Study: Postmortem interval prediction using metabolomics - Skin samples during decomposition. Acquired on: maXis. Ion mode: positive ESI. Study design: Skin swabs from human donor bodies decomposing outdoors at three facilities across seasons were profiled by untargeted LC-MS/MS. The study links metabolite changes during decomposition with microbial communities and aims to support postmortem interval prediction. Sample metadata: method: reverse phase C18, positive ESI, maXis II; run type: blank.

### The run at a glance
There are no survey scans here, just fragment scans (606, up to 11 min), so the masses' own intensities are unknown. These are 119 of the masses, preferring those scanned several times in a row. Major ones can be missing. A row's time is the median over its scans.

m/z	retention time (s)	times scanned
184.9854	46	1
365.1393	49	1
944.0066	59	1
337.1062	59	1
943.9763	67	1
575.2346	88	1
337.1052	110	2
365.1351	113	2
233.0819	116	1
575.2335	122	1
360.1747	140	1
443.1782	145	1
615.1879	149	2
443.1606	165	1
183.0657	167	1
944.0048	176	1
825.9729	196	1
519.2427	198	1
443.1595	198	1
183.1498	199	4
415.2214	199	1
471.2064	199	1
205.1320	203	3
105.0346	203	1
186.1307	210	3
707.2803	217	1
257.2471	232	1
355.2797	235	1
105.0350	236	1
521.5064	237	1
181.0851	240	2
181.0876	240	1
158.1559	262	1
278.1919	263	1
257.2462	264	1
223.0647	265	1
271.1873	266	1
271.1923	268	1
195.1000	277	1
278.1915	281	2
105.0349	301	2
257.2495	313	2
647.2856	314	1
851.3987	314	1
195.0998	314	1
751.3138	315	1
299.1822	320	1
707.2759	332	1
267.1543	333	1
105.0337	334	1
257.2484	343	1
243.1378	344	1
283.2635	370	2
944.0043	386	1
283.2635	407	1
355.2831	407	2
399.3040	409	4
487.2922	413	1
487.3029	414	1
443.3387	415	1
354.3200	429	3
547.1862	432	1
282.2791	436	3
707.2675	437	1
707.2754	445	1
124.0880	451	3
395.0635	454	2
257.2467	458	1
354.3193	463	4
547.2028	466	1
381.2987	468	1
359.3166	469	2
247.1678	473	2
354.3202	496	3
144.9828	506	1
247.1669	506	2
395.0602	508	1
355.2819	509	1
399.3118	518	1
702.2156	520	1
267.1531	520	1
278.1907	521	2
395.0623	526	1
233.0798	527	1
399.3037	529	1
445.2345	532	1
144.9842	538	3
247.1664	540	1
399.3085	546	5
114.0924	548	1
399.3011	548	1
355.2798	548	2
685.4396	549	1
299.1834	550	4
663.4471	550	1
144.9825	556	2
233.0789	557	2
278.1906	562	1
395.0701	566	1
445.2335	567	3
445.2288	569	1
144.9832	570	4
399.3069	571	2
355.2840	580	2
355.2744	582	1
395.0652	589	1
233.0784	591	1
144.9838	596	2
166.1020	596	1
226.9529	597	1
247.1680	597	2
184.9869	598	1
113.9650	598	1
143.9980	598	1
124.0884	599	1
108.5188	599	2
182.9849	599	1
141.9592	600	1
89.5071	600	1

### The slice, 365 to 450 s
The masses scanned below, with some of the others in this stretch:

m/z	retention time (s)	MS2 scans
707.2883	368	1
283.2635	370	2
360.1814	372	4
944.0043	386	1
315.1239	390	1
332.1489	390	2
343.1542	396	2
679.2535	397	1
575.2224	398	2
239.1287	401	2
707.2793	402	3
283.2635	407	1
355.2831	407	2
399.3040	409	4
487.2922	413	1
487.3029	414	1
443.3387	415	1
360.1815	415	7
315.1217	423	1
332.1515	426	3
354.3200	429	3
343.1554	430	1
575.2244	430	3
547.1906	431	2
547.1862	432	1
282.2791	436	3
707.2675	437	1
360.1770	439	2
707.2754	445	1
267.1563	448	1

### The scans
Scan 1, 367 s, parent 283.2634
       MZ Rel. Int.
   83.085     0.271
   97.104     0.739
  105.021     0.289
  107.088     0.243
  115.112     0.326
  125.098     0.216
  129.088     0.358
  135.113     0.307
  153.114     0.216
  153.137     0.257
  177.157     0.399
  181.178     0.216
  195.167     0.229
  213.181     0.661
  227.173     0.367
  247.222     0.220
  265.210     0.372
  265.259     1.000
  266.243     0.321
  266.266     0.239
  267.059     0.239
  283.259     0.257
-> Tentative composition C18H35O2+. Some main peaks are unassigned, so the spectrum may be mixed.

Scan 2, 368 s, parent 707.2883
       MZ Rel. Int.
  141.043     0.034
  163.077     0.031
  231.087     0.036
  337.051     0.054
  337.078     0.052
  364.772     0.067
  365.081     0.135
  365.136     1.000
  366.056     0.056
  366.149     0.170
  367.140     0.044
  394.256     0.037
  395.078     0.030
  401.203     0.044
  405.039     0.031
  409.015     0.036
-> Not annotated.

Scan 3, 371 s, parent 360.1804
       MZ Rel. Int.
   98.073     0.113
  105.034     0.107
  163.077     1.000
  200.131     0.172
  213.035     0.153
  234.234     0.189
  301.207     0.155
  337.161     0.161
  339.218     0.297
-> The ion is C20H26NO5+. A better scan would help confirm this. Some main peaks are unassigned, so the spectrum may be mixed.

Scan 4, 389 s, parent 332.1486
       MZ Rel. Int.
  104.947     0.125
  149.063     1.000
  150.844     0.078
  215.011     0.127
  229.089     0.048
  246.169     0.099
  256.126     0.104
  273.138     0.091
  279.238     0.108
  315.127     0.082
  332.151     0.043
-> Tentative composition C18H22NO5+. A better scan would help confirm this. Some main peaks are unassigned, so the spectrum may be mixed.

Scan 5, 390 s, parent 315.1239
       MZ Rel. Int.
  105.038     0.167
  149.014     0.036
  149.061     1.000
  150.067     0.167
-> [M+H]+ of C18H18O5, probably Diethylene glycol dibenzoate, O=C(OCCOCCOC(=O)c1ccccc1)c1ccccc1. Confidence 0.84.
Ranked candidates for C18H18O5 [M+H]+:
Diethylene glycol dibenzoate, O=C(OCCOCCOC(=O)c1ccccc1)c1ccccc1: 84%
something else: 16%
Assigned peaks:
149.061: C9H9O2+ (piece *CCOC(=O)c1ccccc1)

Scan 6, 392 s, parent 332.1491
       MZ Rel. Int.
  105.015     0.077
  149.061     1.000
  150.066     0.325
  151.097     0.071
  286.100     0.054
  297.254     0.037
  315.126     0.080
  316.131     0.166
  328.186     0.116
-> [M+NH4]+ of C18H18O5: Diethylene glycol dibenzoate, O=C(OCCOCCOC(=O)c1ccccc1)c1ccccc1. Confidence 0.92. Class: Benzene and substituted derivatives.
Ranked candidates for C18H18O5 [M+NH4]+:
Diethylene glycol dibenzoate, O=C(OCCOCCOC(=O)c1ccccc1)c1ccccc1: 92%
something else: 8%
Assigned peaks:
149.061: C9H9O2+ (piece *CCOC(=O)c1ccccc1)
151.097: C6H15O4+
315.126: C18H19O5+ (NH3 lost)

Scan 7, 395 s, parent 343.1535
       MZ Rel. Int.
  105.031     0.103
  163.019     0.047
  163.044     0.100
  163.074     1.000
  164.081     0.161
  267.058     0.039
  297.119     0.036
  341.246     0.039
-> [M+H]+ of C20H22O5; probably Di(propylene glycol) dibenzoate, CC(COCC(C)OC(=O)c1ccccc1)OC(=O)c1ccccc1 or a near isomer. Confidence 0.79. Class: Benzene and substituted derivatives. A better scan would help confirm this.
Ranked candidates for C20H22O5 [M+H]+:
Di(propylene glycol) dibenzoate, CC(COCC(C)OC(=O)c1ccccc1)OC(=O)c1ccccc1: 39%
2-(2-benzoyloxypropoxy)propyl benzoate, CC(COC(=O)c1ccccc1)OCC(C)OC(=O)c1ccccc1: 9%
3-(3-benzoyloxypropoxy)propyl benzoate, O=C(OCCCOCCCOC(=O)c1ccccc1)c1ccccc1: 8%
2-(1-benzoyloxypropan-2-yloxy)propyl benzoate, CC(COC(=O)c1ccccc1)OC(C)COC(=O)c1ccccc1: 7%
something else: 37%
Assigned peaks:
163.074: C10H11O2+

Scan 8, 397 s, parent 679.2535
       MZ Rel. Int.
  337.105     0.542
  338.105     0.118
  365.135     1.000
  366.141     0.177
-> Formula candidates: C31H44NaO15+ 0.08.

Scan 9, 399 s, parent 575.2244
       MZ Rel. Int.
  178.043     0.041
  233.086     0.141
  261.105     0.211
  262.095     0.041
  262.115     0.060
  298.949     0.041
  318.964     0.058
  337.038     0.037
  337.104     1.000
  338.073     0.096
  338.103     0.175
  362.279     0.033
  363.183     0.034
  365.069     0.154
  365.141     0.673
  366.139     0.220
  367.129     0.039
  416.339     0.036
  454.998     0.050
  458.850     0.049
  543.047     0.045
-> Likely formula C31H36O9 ([M+Na]+, ion C31H36NaO9+). Confidence 0.76.
Assigned peaks:
365.069: C20H13O7+
365.141: C22H21O5+

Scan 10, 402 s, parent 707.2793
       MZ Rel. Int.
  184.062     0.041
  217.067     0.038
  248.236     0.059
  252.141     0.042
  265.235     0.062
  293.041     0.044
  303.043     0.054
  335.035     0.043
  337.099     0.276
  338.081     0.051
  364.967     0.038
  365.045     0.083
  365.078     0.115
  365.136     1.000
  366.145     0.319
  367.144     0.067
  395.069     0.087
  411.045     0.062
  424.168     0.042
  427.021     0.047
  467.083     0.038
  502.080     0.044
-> Tentative composition C40H44NaO10+. This ion alone may not settle the call. Confidence 0.59.
Assigned peaks:
411.045: C22H12NaO7+

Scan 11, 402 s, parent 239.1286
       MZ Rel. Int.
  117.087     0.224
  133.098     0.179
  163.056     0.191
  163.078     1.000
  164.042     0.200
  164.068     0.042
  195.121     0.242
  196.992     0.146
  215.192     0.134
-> The ion is C13H19O4+. A better scan would help confirm this. Some main peaks are unassigned, so the spectrum may be mixed.

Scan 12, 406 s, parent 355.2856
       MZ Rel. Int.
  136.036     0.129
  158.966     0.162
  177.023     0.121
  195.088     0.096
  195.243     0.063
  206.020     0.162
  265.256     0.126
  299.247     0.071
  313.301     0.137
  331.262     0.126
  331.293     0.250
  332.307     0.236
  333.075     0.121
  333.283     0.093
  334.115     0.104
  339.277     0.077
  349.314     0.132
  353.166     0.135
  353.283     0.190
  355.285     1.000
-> Tentative composition C21H39O4+. A better scan would help confirm this. Some main peaks are unassigned, so the spectrum may be mixed.

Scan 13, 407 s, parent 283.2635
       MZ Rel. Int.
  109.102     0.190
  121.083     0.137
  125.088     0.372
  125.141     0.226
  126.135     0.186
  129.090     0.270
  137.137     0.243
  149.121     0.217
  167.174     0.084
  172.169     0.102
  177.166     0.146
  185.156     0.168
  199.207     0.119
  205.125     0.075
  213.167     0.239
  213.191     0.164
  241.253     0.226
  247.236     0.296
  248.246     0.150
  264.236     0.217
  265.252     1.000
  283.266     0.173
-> Likely formula C18H34O2 ([M+H]+, ion C18H35O2+). Some main peaks are unassigned, so the spectrum may be mixed.

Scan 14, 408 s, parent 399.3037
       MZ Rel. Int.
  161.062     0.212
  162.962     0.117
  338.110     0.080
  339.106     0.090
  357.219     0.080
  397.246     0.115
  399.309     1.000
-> Tentative composition C21H44NaO5+. This ion alone may not settle the call.

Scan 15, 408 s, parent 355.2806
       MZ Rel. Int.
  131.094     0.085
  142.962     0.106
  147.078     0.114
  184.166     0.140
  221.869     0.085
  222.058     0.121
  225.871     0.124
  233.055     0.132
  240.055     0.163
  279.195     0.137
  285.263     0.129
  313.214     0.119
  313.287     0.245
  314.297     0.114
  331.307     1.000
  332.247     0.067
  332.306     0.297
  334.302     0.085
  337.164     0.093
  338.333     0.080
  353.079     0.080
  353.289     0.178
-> Tentative composition C21H39O4+. A better scan would help confirm this. Some main peaks are unassigned, so the spectrum may be mixed.

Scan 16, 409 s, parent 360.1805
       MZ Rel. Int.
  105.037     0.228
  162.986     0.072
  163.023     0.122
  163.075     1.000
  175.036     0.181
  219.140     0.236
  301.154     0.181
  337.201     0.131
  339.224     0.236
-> Tentative composition C20H26NO5+. Confidence 0.52.
Assigned peaks:
163.075: C10H11O2+
219.140: C14H19O2+

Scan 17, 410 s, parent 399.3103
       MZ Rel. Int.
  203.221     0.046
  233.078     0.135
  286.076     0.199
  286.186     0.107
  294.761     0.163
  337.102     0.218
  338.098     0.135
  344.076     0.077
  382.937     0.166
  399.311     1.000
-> Tentative composition C21H44NaO5+. This ion alone may not settle the call.

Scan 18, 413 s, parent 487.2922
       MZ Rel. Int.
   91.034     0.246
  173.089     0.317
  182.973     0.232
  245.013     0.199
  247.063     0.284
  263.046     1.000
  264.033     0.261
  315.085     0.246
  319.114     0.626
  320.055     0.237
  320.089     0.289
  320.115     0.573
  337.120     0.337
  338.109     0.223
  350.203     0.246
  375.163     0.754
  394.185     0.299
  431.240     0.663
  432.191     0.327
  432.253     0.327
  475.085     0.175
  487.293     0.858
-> Tentative composition C29H44O4P+. A better scan would help confirm this. Some main peaks are unassigned, so the spectrum may be mixed.

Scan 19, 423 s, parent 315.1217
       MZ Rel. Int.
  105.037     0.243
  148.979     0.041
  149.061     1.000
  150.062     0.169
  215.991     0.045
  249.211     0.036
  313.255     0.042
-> [M+H]+ of C18H18O5; best candidate, uncertain: Diethylene glycol dibenzoate, O=C(OCCOCCOC(=O)c1ccccc1)c1ccccc1. A better scan would help confirm this. Confidence 0.62.
Ranked candidates for C18H18O5 [M+H]+:
Diethylene glycol dibenzoate, O=C(OCCOCCOC(=O)c1ccccc1)c1ccccc1: 62%
something else: 38%
Assigned peaks:
149.061: C9H9O2+

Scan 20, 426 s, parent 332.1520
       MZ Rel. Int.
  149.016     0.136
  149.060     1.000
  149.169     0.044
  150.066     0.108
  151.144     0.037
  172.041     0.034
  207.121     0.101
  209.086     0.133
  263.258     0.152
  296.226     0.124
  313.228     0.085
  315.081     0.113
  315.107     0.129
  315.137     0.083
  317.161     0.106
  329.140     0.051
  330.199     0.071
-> The ion is C18H22NO5+. A better scan would help confirm this. Confidence 0.93.
Assigned peaks:
149.060: C9H9O2+

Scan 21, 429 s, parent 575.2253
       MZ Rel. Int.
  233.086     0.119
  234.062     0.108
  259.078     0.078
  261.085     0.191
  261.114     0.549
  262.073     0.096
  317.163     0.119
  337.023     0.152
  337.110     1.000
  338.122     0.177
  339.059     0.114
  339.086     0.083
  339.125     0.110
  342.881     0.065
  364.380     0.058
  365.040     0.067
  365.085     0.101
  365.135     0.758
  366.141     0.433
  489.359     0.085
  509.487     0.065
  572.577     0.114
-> Likely formula C31H36O9 ([M+Na]+, ion C31H36NaO9+). A better scan would help confirm this. Confidence 0.72.
Assigned peaks:
261.114: C15H17O4+
317.163: C15H25O7+
337.110: C20H17O5+
339.059: C20H12NaO4+
339.125: C20H19O5+

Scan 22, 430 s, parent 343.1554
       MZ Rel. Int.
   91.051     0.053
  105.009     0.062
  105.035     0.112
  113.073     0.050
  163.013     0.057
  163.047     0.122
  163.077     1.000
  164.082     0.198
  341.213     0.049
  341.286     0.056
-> [M+H]+ of C20H22O5; best candidate, uncertain: Di(propylene glycol) dibenzoate, CC(COCC(C)OC(=O)c1ccccc1)OC(=O)c1ccccc1. A better scan would help confirm this. Confidence 0.50.
Ranked candidates for C20H22O5 [M+H]+:
Di(propylene glycol) dibenzoate, CC(COCC(C)OC(=O)c1ccccc1)OC(=O)c1ccccc1: 50%
2-(2-benzoyloxypropoxy)propyl benzoate, CC(COC(=O)c1ccccc1)OCC(C)OC(=O)c1ccccc1: 4%
something else: 46%
Assigned peaks:
163.077: C10H11O2+

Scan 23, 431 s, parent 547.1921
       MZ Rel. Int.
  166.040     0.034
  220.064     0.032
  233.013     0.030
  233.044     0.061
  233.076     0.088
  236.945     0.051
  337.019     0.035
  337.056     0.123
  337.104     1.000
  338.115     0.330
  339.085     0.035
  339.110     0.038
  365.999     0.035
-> Formula candidates: C26H31N2O11+ 0.08.

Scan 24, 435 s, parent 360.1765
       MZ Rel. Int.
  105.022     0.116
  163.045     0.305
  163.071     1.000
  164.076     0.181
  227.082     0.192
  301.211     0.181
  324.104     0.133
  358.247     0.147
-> The ion is C20H26NO5+. A better scan would help confirm this. Some main peaks are unassigned, so the spectrum may be mixed.

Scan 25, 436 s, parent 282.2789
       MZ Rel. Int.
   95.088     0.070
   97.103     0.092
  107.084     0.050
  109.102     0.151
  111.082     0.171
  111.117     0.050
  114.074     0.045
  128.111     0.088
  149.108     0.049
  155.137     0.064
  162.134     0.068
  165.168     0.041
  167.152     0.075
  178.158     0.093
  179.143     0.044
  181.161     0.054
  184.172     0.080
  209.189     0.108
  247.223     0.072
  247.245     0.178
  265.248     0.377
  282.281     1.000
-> The ion is C18H36NO+.

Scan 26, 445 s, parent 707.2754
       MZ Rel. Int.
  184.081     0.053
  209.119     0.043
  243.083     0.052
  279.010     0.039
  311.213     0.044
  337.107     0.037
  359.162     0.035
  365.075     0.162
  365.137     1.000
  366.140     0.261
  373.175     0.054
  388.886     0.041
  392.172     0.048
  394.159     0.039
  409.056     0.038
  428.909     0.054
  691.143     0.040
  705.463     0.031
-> Tentatively Di(propylene glycol) dibenzoate, CC(COCC(C)OC(=O)c1ccccc1)OC(=O)c1ccccc1 or a related isomer (C20H22O5, [2M+Na]+). This ion alone may not settle the call. Confidence 0.58.
Assigned peaks:
209.119: C12H17O3+
365.075: C22H14NaO4+
373.175: C23H26NaO3+

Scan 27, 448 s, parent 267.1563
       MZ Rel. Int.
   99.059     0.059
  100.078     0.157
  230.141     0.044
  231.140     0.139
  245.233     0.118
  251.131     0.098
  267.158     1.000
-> Tentative composition C15H23O4+. A better scan would help confirm this.

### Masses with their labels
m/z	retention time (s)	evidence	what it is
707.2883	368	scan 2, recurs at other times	unknown (perhaps background, or a peak's tail)
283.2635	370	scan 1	tentatively C18H35O2+ (the spectrum may be mixed)
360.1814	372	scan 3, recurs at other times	probably C20H26NO5+ (the spectrum may be mixed) (perhaps background, or a peak's tail)
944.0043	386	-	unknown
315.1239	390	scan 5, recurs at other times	likely Diethylene glycol dibenzoate, C18H18O5 [M+H]+, usually a lab contaminant (perhaps background, or a peak's tail)
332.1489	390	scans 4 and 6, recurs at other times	Diethylene glycol dibenzoate, C18H18O5 [M+NH4]+, usually a lab contaminant (perhaps background, or a peak's tail)
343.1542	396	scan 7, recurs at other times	likely Di(propylene glycol) dibenzoate or an isomer, C20H22O5 [M+H]+, usually a lab contaminant (perhaps background, or a peak's tail)
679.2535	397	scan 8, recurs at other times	unknown (perhaps background, or a peak's tail)
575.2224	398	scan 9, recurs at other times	probably C31H36O9 [M+Na]+ (perhaps background, or a peak's tail)
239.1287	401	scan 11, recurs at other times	probably C13H19O4+ (the spectrum may be mixed) (perhaps background, or a peak's tail)
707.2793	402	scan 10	tentatively C40H44NaO10+
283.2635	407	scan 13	probably C18H34O2 [M+H]+ (the spectrum may be mixed)
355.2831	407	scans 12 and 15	tentatively C21H39O4+ (the spectrum may be mixed)
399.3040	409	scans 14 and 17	tentatively C21H44NaO5+
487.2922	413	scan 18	tentatively C29H44O4P+ (the spectrum may be mixed)
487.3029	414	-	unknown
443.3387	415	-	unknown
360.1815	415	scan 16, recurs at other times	tentatively C20H26NO5+ (perhaps background, or a peak's tail)
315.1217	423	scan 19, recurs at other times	tentatively Diethylene glycol dibenzoate, C18H18O5 [M+H]+, usually a lab contaminant (perhaps background, or a peak's tail)
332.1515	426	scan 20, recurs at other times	probably C18H22NO5+ (perhaps background, or a peak's tail)
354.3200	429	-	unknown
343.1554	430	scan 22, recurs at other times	tentatively Di(propylene glycol) dibenzoate, C20H22O5 [M+H]+, usually a lab contaminant (perhaps background, or a peak's tail)
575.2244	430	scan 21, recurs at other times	probably C31H36O9 [M+Na]+ (perhaps background, or a peak's tail)
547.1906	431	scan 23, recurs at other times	unknown (perhaps background, or a peak's tail)
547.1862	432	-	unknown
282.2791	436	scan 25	probably C18H36NO+
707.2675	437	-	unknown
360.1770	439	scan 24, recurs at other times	probably C20H26NO5+ (the spectrum may be mixed) (perhaps background, or a peak's tail)
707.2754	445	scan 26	tentatively Di(propylene glycol) dibenzoate or an isomer, C20H22O5 [2M+Na]+, usually a lab contaminant
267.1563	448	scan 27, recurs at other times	tentatively C15H23O4+ (perhaps background, or a peak's tail)